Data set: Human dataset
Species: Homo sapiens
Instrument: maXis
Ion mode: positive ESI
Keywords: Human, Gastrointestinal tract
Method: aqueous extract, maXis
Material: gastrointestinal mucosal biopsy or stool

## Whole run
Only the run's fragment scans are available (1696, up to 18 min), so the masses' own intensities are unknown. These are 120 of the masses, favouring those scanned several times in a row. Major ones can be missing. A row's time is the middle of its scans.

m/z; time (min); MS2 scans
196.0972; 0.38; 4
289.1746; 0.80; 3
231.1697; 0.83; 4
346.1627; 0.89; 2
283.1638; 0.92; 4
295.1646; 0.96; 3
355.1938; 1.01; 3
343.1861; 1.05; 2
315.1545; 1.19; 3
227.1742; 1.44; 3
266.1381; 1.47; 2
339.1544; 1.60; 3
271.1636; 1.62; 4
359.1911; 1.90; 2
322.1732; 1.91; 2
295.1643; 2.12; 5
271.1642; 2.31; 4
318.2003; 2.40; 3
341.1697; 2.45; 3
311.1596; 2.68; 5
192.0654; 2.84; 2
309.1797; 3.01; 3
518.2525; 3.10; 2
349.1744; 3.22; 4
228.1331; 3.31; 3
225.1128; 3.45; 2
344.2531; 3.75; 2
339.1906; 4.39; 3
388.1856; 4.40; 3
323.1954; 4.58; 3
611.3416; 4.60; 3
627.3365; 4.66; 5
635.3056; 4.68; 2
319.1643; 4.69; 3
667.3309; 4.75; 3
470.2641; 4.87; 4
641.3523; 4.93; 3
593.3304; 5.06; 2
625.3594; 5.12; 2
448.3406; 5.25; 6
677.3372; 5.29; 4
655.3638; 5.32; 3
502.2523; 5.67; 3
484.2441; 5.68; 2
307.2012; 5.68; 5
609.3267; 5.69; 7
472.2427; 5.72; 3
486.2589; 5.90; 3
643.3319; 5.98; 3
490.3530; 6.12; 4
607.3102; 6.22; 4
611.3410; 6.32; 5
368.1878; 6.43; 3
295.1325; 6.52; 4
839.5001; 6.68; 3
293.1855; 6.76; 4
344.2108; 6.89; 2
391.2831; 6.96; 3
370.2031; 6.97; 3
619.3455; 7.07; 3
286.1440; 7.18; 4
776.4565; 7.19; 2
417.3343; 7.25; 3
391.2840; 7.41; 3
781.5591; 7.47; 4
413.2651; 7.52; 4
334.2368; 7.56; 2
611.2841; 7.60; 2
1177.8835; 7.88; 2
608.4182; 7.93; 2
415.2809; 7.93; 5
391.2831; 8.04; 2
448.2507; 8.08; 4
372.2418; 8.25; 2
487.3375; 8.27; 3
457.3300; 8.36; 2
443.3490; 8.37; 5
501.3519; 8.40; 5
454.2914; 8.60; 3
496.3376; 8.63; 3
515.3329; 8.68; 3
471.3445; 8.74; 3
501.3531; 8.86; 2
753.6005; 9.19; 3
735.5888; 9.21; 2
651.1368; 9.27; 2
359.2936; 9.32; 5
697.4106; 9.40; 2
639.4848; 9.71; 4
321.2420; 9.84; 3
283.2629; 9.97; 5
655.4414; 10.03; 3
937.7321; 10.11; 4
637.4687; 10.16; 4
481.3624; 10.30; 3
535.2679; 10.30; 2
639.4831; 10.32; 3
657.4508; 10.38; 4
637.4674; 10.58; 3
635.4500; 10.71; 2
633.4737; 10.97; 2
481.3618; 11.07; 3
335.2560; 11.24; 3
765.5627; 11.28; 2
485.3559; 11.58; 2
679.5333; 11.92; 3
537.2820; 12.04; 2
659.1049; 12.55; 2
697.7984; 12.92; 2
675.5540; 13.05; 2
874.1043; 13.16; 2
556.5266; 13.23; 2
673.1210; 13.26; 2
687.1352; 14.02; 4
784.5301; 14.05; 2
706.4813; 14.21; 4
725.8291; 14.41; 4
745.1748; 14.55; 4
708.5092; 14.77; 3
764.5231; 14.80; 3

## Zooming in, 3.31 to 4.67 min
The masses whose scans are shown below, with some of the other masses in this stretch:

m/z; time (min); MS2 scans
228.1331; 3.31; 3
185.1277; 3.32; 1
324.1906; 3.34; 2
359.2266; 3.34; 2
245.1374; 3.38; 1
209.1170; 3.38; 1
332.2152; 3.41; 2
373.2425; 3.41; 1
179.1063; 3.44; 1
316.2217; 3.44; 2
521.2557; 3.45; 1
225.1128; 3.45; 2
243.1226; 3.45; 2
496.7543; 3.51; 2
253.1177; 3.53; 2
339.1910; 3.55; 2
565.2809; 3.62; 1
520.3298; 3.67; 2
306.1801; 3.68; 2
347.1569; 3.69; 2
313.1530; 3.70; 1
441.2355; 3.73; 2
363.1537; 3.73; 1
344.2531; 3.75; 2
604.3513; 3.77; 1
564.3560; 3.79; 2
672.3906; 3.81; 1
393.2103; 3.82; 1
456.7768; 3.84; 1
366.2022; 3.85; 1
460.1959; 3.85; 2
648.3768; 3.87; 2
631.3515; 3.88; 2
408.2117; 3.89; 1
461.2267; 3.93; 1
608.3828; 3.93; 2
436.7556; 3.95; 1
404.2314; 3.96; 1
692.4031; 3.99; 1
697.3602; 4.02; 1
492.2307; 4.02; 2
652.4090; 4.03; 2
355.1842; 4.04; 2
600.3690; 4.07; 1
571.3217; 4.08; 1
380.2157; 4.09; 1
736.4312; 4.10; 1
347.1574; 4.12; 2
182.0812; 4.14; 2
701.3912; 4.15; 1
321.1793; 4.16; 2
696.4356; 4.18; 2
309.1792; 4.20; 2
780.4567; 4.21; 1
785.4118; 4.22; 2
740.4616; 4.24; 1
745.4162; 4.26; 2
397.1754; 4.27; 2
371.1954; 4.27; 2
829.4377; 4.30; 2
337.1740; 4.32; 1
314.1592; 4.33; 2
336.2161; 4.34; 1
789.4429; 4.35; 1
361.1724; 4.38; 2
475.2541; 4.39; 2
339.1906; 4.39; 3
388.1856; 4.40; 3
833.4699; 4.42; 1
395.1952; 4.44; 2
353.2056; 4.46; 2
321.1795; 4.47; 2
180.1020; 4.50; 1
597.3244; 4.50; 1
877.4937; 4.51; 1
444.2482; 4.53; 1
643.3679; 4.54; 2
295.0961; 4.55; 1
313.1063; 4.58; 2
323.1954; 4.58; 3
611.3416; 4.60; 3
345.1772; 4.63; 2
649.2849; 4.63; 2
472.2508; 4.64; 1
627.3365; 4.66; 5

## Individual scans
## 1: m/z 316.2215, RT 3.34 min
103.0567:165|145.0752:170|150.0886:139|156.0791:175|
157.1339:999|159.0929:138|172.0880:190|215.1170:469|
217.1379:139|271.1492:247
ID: Fragments with one fitting formula: 157.1339 C8H17N2O+.

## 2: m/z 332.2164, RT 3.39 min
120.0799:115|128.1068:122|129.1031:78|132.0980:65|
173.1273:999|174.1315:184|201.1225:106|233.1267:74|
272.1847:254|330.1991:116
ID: Best ion formula, uncertain: C15H30N3O5+.
Structure candidates for C15H29N3O5 [M+H]+, most likely first:
- Ser-Leu-Leu, CC(C)CC(NC(=O)C(CC(C)C)NC(=O)C(N)CO)C(=O)O 20%
- Ser-Ile-Ile, CCC(C)C(NC(=O)C(NC(=O)C(N)CO)C(C)CC)C(=O)O 15%
- Ser-Leu-Ile, CCC(C)C(NC(=O)C(CC(C)C)NC(=O)C(N)CO)C(=O)O 9%
- Ser-Ile-Leu, CCC(C)C(NC(=O)C(N)CO)C(=O)NC(CC(C)C)C(=O)O 8%
- Thr-Val-Leu, CC(C)CC(NC(=O)C(NC(=O)C(N)C(C)O)C(C)C)C(=O)O 7%
- not listed 41%
Peak assignments:
- 272.1847 C14H26NO4+
- 233.1267 C13H17N2O2+
- 201.1225 C9H17N2O3+
- 173.1273 C8H17N2O2+
- 129.1031 C6H13N2O+
- 128.1068 C7H14NO+
- 120.0799 C8H10N+

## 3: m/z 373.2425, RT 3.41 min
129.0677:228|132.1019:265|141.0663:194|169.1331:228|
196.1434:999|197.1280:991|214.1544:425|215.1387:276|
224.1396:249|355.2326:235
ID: [M+H]+ of C17H32N4O5; a weak lead is Gln-Ile-Leu, CCC(C)C(NC(=O)C(N)CCC(N)=O)C(=O)NC(CC(C)C)C(=O)O or something close to it.
Peak assignments:
- 355.2326 C17H31N4O4+
- 224.1396 C11H18N3O2+
- 215.1387 C10H19N2O3+
- 214.1544 C10H20N3O2+
- 197.1280 C10H17N2O2+
- 196.1434 C10H18N3O+
- 169.1331 C9H17N2O+
- 141.0663 C6H9N2O2+
- 132.1019 C6H14NO2+

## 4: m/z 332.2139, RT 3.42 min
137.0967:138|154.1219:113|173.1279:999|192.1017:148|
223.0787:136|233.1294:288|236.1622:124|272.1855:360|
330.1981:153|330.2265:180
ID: Not annotated.

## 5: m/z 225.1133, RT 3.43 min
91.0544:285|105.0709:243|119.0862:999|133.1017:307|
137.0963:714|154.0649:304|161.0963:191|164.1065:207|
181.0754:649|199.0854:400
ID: Fragments with one fitting formula: 137.0963 C9H13O+, 133.1017 C10H13+, 119.0862 C9H11+, 91.0544 C7H7+.

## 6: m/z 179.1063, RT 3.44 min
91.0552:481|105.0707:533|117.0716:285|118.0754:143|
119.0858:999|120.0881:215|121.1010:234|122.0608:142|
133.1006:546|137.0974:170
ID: The ion is C11H15O2+.
Structure candidates, most likely first:
- Loliolide, CC1(C)CC(O)CC2(C)OC(=O)C=C12 as [M+H-H2O]+ 8%
- 4,8-dimethyl-1-oxaspiro[4.5]deca-3,7-dien-2-one, CC1=CCC2(CC1)OC(=O)C=C2C as [M+H]+ 3%
- not listed 89%
Peak assignments:
- 133.1006 C10H13+
- 121.1010 C9H13+
- 119.0858 C9H11+
- 105.0707 C8H9+
- 91.0552 C7H7+

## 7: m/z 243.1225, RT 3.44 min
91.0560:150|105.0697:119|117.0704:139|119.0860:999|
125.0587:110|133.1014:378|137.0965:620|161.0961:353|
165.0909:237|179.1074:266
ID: The ion is C12H19O5+.
Peak assignments:
- 179.1074 C11H15O2+
- 165.0909 C10H13O2+
- 161.0961 C11H13O+
- 137.0965 C9H13O+
- 133.1014 C10H13+
- 125.0587 C7H9O2+
- 119.0860 C9H11+
- 117.0704 C9H9+
- 105.0697 C8H9+

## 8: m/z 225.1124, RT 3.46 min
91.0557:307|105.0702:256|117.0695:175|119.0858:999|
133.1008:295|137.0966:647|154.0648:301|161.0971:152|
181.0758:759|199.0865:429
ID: Best ion formula, uncertain: C12H17O4+. This ion alone may not settle the call.
Peak assignments:
- 137.0966 C9H13O+
- 133.1008 C10H13+
- 119.0858 C9H11+
- 117.0695 C9H9+
- 105.0702 C8H9+

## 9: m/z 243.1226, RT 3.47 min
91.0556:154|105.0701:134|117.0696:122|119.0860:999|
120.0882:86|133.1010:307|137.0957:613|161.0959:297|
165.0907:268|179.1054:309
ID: The ion is C12H19O5+.
Peak assignments:
- 179.1054 C11H15O2+
- 165.0907 C10H13O2+
- 161.0959 C11H13O+
- 137.0957 C9H13O+
- 133.1010 C10H13+
- 119.0860 C9H11+
- 117.0696 C9H9+
- 105.0701 C8H9+

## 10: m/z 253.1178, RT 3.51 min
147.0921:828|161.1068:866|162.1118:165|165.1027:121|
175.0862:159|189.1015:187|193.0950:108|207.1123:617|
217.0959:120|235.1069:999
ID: The ion is C12H17N2O4+. Likely class: Diazines.
Peak assignments:
- 235.1069 C12H15N2O3+
- 217.0959 C12H13N2O2+
- 207.1123 C11H15N2O2+
- 189.1015 C11H13N2O+
- 175.0862 C10H11N2O+
- 165.1027 C9H13N2O+
- 161.1068 C10H13N2+
- 147.0921 C9H11N2+

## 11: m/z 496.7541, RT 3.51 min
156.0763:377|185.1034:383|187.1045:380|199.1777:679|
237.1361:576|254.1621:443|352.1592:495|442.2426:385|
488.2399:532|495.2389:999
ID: Not annotated.

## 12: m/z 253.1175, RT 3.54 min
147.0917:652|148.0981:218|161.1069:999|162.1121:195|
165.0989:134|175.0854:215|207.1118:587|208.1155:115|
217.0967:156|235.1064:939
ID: Likely formula C12H16N2O4 ([M+H]+, ion C12H17N2O4+). Likely class: Diazines.
Structure candidates for C12H16N2O4 [M+H]+, most likely first:
- 3-ethyl-2,5-pyrazinedipropanoic acid, CCc1nc(CCC(=O)O)cnc1CCC(=O)O 51%
- Cc1nc(CCC(=O)O)c(C)nc1CCC(=O)O 7%
- not listed 42%
Peak assignments:
- 235.1064 C12H15N2O3+
- 217.0967 C12H13N2O2+
- 207.1118 C11H15N2O2+
- 175.0854 C10H11N2O+
- 161.1069 C10H13N2+
- 148.0981 C9H12N2+•
- 147.0917 C9H11N2+

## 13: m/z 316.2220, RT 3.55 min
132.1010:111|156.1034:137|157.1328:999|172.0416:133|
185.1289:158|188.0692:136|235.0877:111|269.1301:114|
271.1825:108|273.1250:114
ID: Likely formula C15H29N3O4 ([M+H]+, ion C15H30N3O4+).
Structure candidates for C15H29N3O4 [M+H]+, most likely first:
- Leu-Ala-Leu, CC(C)CC(N)C(=O)NC(C)C(=O)NC(CC(C)C)C(=O)O 8%
- Ala-Leu-Leu, CC(C)CC(NC(=O)C(CC(C)C)NC(=O)C(C)N)C(=O)O 6%
- Ala-Ile-Ile, CCC(C)C(NC(=O)C(NC(=O)C(C)N)C(C)CC)C(=O)O 5%
- Ala-Leu-Ile, CCC(C)C(NC(=O)C(CC(C)C)NC(=O)C(C)N)C(=O)O 4%
- not listed 77%
Peak assignments:
- 185.1289 C9H17N2O2+
- 157.1328 C8H17N2O+
- 132.1010 C6H14NO2+

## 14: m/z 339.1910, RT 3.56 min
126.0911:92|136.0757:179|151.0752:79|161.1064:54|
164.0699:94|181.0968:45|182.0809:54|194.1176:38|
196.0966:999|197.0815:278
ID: Fragments with one fitting formula: 161.1064 C10H13N2+. Candidate ion formulas, none certain: C17H27N2O5+ 0.37.

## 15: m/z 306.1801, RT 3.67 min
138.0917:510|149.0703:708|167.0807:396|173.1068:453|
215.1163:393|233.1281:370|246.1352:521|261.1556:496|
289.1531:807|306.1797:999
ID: Likely formula C16H23N3O3 ([M+H]+, ion C16H24N3O3+).
Peak assignments:
- 306.1797 C16H24N3O3+ precursor
- 289.1531 C16H21N2O3+
- 246.1352 C14H18N2O2+•
- 233.1281 C13H17N2O2+
- 215.1163 C13H15N2O+
- 173.1068 C11H13N2+
- 167.0807 C8H11N2O2+
- 149.0703 C8H9N2O+
- 138.0917 C8H12NO+

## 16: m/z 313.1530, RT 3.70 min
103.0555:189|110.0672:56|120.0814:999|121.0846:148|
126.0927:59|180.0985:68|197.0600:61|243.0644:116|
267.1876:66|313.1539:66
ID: [M+H]+ of C18H20N2O3; a weak lead is Phe-Phe, NC(Cc1ccccc1)C(=O)NC(Cc1ccccc1)C(=O)O or something close to it. Likely class: Carboxylic acids and derivatives.
Peak assignments:
- 313.1539 C18H21N2O3+ precursor
- 197.0600 C13H9O2+
- 120.0814 C8H10N+

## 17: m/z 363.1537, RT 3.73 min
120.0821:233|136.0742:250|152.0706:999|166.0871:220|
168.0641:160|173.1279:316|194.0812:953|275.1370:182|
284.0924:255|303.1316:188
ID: Likely formula C18H22N2O6 ([M+H]+, ion C18H23N2O6+).
Peak assignments:
- 303.1316 C16H19N2O4+
- 284.0924 C16H14NO4+
- 275.1370 C15H19N2O3+
- 194.0812 C10H12NO3+
- 173.1279 C8H17N2O2+
- 168.0641 C8H10NO3+
- 166.0871 C9H12NO2+
- 152.0706 C8H10NO2+

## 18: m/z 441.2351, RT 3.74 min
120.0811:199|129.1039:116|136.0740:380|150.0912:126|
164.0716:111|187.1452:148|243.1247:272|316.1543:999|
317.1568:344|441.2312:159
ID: Fragments with one fitting formula: 120.0811 C8H10N+.

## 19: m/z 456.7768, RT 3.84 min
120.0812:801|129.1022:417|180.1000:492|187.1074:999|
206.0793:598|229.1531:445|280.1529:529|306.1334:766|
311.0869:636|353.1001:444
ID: Fragments with one fitting formula: 120.0812 C8H10N+.

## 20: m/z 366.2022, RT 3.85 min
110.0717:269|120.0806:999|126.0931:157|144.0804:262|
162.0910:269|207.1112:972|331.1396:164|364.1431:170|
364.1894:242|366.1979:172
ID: Likely formula C18H27N3O5 ([M+H]+, ion C18H28N3O5+).
Structure candidates for C18H27N3O5 [M+H]+, most likely first:
- CC(C)CC(NC(=O)C(Cc1ccccc1)NC(=O)C(O)CN)C(=O)O 6%
- Ser-Phe-Leu, CC(C)CC(NC(=O)C(Cc1ccccc1)NC(=O)C(N)CO)C(=O)O 5%
- Ser-Phe-Ile, CCC(C)C(NC(=O)C(Cc1ccccc1)NC(=O)C(N)CO)C(=O)O 5%
- CCC(C)C(NC(=O)C(Cc1ccccc1)NC(=O)C(O)CN)C(=O)O 3%
- Phe-Ser-Ile, CCC(C)C(NC(=O)C(CO)NC(=O)C(N)Cc1ccccc1)C(=O)O 3%
- not listed 78%
Peak assignments:
- 366.1979 C18H28N3O5+ precursor
- 207.1112 C11H15N2O2+
- 162.0910 C10H12NO+
- 144.0804 C10H10N+
- 120.0806 C8H10N+
- 110.0717 C5H8N3+

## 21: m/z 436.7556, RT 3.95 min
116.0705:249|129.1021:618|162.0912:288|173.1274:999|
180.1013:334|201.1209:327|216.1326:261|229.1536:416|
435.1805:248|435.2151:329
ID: Fragments with one fitting formula: 116.0705 C5H10NO2+.

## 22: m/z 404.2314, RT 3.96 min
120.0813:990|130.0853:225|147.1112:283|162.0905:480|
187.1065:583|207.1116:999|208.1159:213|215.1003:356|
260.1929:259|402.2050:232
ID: Fragments with one fitting formula: 120.0813 C8H10N+.

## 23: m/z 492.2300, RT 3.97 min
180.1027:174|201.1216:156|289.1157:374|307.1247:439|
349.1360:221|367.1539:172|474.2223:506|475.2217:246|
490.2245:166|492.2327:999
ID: Precursor loses H2O to 474.2223. Candidate ion formulas, none certain: C22H35N3NaO8+ 0.41.

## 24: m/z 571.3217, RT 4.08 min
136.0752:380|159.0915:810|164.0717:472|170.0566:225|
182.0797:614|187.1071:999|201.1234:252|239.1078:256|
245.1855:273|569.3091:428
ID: Fragments with one fitting formula: 159.0915 C10H11N2+.

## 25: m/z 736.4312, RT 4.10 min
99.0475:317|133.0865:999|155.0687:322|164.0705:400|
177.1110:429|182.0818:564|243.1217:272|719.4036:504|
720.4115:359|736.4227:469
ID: The ion is C32H66NO17+.
Peak assignments:
- 736.4227 C32H66NO17+ precursor
- 719.4036 C32H63O17+
- 243.1217 C12H19O5+
- 182.0818 C9H12NO3+
- 177.1110 C8H17O4+
- 164.0705 C9H10NO2+
- 133.0865 C6H13O3+

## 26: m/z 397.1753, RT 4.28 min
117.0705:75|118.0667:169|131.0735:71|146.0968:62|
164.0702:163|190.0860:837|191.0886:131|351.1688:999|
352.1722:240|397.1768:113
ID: C22H24N2O5, [M+H]+: Benazeprilat or an isomer (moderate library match). O=C(O)CN1C(=O)C(NC(CCc2ccccc2)C(=O)O)CCc2ccccc21.
Peak assignments:
- 397.1768 C22H25N2O5+ precursor
- 351.1688 C21H23N2O3+
- 190.0860 C11H12NO2+
- 164.0702 C9H10NO2+
- 146.0968 C10H12N+
- 117.0705 C9H9+

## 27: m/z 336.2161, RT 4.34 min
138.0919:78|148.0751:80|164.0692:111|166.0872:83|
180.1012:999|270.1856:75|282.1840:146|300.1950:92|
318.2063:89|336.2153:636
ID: Likely formula C19H29NO4 ([M+H]+, ion C19H30NO4+).
Peak assignments:
- 336.2153 C19H30NO4+ precursor
- 318.2063 C19H28NO3+
- 300.1950 C19H26NO2+
- 282.1840 C19H24NO+
- 270.1856 C18H24NO+
- 180.1012 C10H14NO2+
- 166.0872 C9H12NO2+
- 164.0692 C9H10NO2+
- 148.0751 C9H10NO+
- 138.0919 C8H12NO+

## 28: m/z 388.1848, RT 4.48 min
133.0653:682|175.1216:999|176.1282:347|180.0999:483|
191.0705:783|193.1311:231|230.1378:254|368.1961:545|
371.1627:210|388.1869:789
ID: Best ion formula, uncertain: C20H26N3O5+. A better scan would help confirm this.
Peak assignments:
- 388.1869 C20H26N3O5+ precursor
- 230.1378 C11H20NO4+
- 191.0705 C11H11O3+
- 176.1282 C8H18NO3+
- 175.1216 C11H15N2+
- 133.0653 C9H9O+

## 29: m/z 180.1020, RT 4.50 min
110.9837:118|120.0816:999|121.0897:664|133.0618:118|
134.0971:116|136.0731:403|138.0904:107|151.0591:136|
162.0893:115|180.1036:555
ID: Precursor loses CH2O2 to 134.0971, C2H4O2 to 120.0816. Fragments with one fitting formula: 134.0971 C9H12N+, 120.0816 C8H10N+.

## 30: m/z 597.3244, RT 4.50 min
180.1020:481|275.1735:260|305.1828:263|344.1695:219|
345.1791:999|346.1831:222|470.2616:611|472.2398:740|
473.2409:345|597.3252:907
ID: Unassigned.

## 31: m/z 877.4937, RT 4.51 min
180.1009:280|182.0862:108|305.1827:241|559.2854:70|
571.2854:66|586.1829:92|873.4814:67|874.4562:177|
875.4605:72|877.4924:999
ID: Best ion formula, uncertain: C38H78NaO20+. This ion alone may not settle the call.

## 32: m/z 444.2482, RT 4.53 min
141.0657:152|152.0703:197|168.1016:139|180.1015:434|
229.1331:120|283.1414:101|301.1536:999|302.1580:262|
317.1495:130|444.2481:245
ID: Likely formula C24H33N3O5 ([M+H]+, ion C24H34N3O5+). Likely class: Tetrapyrroles and derivatives.
Peak assignments:
- 444.2481 C24H34N3O5+ precursor
- 317.1495 C17H21N2O4+
- 301.1536 C17H21N2O3+
- 283.1414 C14H21NO5+•
- 229.1331 C14H17N2O+
- 180.1015 C10H14NO2+
- 168.1016 C9H14NO2+
- 152.0703 C8H10NO2+
- 141.0657 C6H9N2O2+

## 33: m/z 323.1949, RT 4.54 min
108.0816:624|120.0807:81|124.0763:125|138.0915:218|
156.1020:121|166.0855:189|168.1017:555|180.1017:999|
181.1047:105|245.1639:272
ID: Best ion formula, uncertain: C17H27N2O4+.
Peak assignments:
- 245.1639 C15H21N2O+
- 180.1017 C10H14NO2+
- 168.1017 C9H14NO2+
- 166.0855 C9H12NO2+
- 156.1020 C8H14NO2+
- 138.0915 C8H12NO+
- 124.0763 C7H10NO+
- 120.0807 C8H10N+
- 108.0816 C7H10N+

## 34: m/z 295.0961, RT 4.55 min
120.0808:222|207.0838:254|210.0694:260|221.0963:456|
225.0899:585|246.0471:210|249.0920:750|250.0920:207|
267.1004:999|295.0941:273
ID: Precursor loses CO to 267.1004, CH2O2 to 249.0920, C2H2O3 to 221.0963. Fragments with one fitting formula: 120.0808 C8H10N+.

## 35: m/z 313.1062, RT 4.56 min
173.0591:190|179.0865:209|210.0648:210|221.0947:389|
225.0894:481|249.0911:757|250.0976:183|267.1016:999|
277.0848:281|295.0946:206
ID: Likely formula C18H16O5 ([M+H]+, ion C18H17O5+).
Peak assignments:
- 295.0946 C18H15O4+
- 277.0848 C18H13O3+
- 267.1016 C17H15O3+
- 250.0976 C17H14O2+•
- 249.0911 C17H13O2+
- 225.0894 C15H13O2+
- 221.0947 C16H13O+
- 179.0865 C14H11+
- 173.0591 C11H9O2+

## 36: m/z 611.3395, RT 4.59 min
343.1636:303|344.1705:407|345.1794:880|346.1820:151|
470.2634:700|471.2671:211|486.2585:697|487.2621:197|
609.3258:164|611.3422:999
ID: Likely formula C33H46N4O7 ([M+H]+, ion C33H47N4O7+). Likely class: Tetrapyrroles and derivatives. A better scan would help confirm this.
Peak assignments:
- 611.3422 C33H47N4O7+ precursor
- 486.2585 C26H36N3O6+
- 470.2634 C26H36N3O5+
- 345.1794 C19H25N2O4+
- 344.1705 C16H26NO7+
- 343.1636 C19H23N2O4+

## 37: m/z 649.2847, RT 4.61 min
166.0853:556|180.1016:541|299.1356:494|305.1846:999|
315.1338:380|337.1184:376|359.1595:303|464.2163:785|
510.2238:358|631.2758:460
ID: Likely formula C34H40N4O9 ([M+H]+, ion C34H41N4O9+). Likely class: Tetrapyrroles and derivatives.
Structure candidates for C34H40N4O9 [M+H]+, most likely first:
- CC1=C(CCO)C(=O)NC1Cc1[nH]c(C2c3[nH]c(Cc4[nH]c(C=O)c(C)c4CCO)c(C)c3C(=O)C2C(=O)O)c(CCC(=O)O)c1C (in silico) 12%
- not listed 88%
Peak assignments:
- 631.2758 C34H39N4O8+
- 464.2163 C26H30N3O5+
- 359.1595 C19H23N2O5+
- 337.1184 C19H17N2O4+
- 315.1338 C17H19N2O4+
- 305.1846 C17H25N2O3+
- 299.1356 C12H19N4O5+
- 180.1016 C10H14NO2+
- 166.0853 C9H12NO2+

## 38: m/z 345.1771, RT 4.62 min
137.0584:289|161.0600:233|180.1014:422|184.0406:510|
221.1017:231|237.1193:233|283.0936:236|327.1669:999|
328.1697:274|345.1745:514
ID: Precursor loses H2O to 327.1669.

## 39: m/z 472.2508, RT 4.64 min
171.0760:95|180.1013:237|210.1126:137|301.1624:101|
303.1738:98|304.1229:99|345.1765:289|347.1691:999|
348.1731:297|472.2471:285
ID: Not annotated.

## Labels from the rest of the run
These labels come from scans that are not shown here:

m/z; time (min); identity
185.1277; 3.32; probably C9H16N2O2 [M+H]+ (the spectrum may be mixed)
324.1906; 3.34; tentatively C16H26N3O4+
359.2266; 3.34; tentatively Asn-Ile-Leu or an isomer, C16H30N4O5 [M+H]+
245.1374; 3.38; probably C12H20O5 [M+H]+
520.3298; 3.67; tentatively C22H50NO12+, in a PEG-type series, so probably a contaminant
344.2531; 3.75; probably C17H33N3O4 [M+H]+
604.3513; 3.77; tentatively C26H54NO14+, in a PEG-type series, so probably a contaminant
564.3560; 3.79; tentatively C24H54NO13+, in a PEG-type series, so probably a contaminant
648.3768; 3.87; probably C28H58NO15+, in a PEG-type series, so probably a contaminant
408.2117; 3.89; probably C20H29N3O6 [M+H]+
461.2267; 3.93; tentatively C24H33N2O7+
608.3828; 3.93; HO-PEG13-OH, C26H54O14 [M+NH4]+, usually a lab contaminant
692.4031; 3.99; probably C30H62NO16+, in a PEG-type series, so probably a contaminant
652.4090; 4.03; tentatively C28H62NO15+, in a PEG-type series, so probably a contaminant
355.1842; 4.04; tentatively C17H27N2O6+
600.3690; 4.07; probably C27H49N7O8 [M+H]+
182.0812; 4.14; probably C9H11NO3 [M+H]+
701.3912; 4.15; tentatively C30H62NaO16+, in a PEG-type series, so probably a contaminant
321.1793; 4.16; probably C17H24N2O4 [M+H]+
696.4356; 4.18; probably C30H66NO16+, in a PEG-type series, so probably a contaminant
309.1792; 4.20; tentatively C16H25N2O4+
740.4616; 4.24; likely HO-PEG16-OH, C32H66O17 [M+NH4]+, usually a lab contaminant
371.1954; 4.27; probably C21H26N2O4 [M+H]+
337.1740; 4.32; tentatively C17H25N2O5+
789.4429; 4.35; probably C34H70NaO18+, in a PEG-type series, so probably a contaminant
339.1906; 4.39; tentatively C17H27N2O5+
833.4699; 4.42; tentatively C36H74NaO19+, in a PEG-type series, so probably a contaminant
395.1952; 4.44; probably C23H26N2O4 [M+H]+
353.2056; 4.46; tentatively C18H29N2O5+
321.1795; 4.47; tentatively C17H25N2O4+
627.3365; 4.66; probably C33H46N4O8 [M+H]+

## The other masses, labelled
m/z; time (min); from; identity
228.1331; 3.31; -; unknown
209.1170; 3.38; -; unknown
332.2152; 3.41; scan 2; tentatively C15H30N3O5+
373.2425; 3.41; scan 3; tentatively Gln-Ile-Leu or an isomer, C17H32N4O5 [M+H]+
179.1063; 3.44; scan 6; C11H15O2+
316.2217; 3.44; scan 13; probably C15H29N3O4 [M+H]+
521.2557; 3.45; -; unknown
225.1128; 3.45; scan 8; tentatively C12H17O4+
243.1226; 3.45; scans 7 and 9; C12H19O5+
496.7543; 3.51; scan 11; unknown
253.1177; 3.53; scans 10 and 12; probably C12H16N2O4 [M+H]+
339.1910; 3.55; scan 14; unknown
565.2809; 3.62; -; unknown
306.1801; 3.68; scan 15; probably C16H23N3O3 [M+H]+
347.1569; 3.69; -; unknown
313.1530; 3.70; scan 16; tentatively Phe-Phe or an isomer, C18H20N2O3 [M+H]+
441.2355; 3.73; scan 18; unknown
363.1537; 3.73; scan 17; probably C18H22N2O6 [M+H]+
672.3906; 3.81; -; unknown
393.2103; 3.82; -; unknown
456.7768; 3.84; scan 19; unknown
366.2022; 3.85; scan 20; probably C18H27N3O5 [M+H]+
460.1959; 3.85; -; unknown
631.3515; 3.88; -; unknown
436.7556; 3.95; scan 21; unknown
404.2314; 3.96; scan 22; unknown
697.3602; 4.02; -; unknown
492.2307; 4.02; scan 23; unknown
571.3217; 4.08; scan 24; unknown
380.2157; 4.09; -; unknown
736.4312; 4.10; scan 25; C32H66NO17+, in a PEG-type series, so probably a contaminant
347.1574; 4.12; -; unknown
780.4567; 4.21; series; probably a PEG-type polymer or detergent, in a series with steps of C2H4O
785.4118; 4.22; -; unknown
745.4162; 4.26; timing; probably [M+Na]+ of the molecule that gives 740.4616 (likely HO-PEG16-OH), usually a lab contaminant
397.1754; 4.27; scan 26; tentatively Benazeprilat or an isomer, C22H24N2O5 [M+H]+
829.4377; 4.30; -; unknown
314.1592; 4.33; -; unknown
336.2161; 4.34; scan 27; probably C19H29NO4 [M+H]+
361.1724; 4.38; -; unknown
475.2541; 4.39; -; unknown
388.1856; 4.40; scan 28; tentatively C20H26N3O5+
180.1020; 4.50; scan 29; unknown
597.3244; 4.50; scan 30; unknown
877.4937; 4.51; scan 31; tentatively C38H78NaO20+, in a PEG-type series, so probably a contaminant
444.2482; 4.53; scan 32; probably C24H33N3O5 [M+H]+
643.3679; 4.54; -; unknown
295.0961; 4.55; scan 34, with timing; probably [M+H-H2O]+ of the molecule that gives 313.1063 (C18H16O5)
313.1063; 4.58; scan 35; probably C18H16O5 [M+H]+
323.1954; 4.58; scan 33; tentatively C17H27N2O4+
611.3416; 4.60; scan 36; probably C33H46N4O7 [M+H]+
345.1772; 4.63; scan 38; unknown
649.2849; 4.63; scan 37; probably C34H40N4O9 [M+H]+
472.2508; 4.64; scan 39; unknown

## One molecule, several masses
- At 4.24 min, 2 masses probably come from one molecule, likely HO-PEG16-OH (C32H66O17), usually a lab contaminant: 740.4616 [M+NH4]+ and 745.4162 [M+Na]+.
- At 4.58 min, 2 masses probably come from one molecule, C18H16O5: 313.1063 [M+H]+ and 295.0961 [M+H-H2O]+.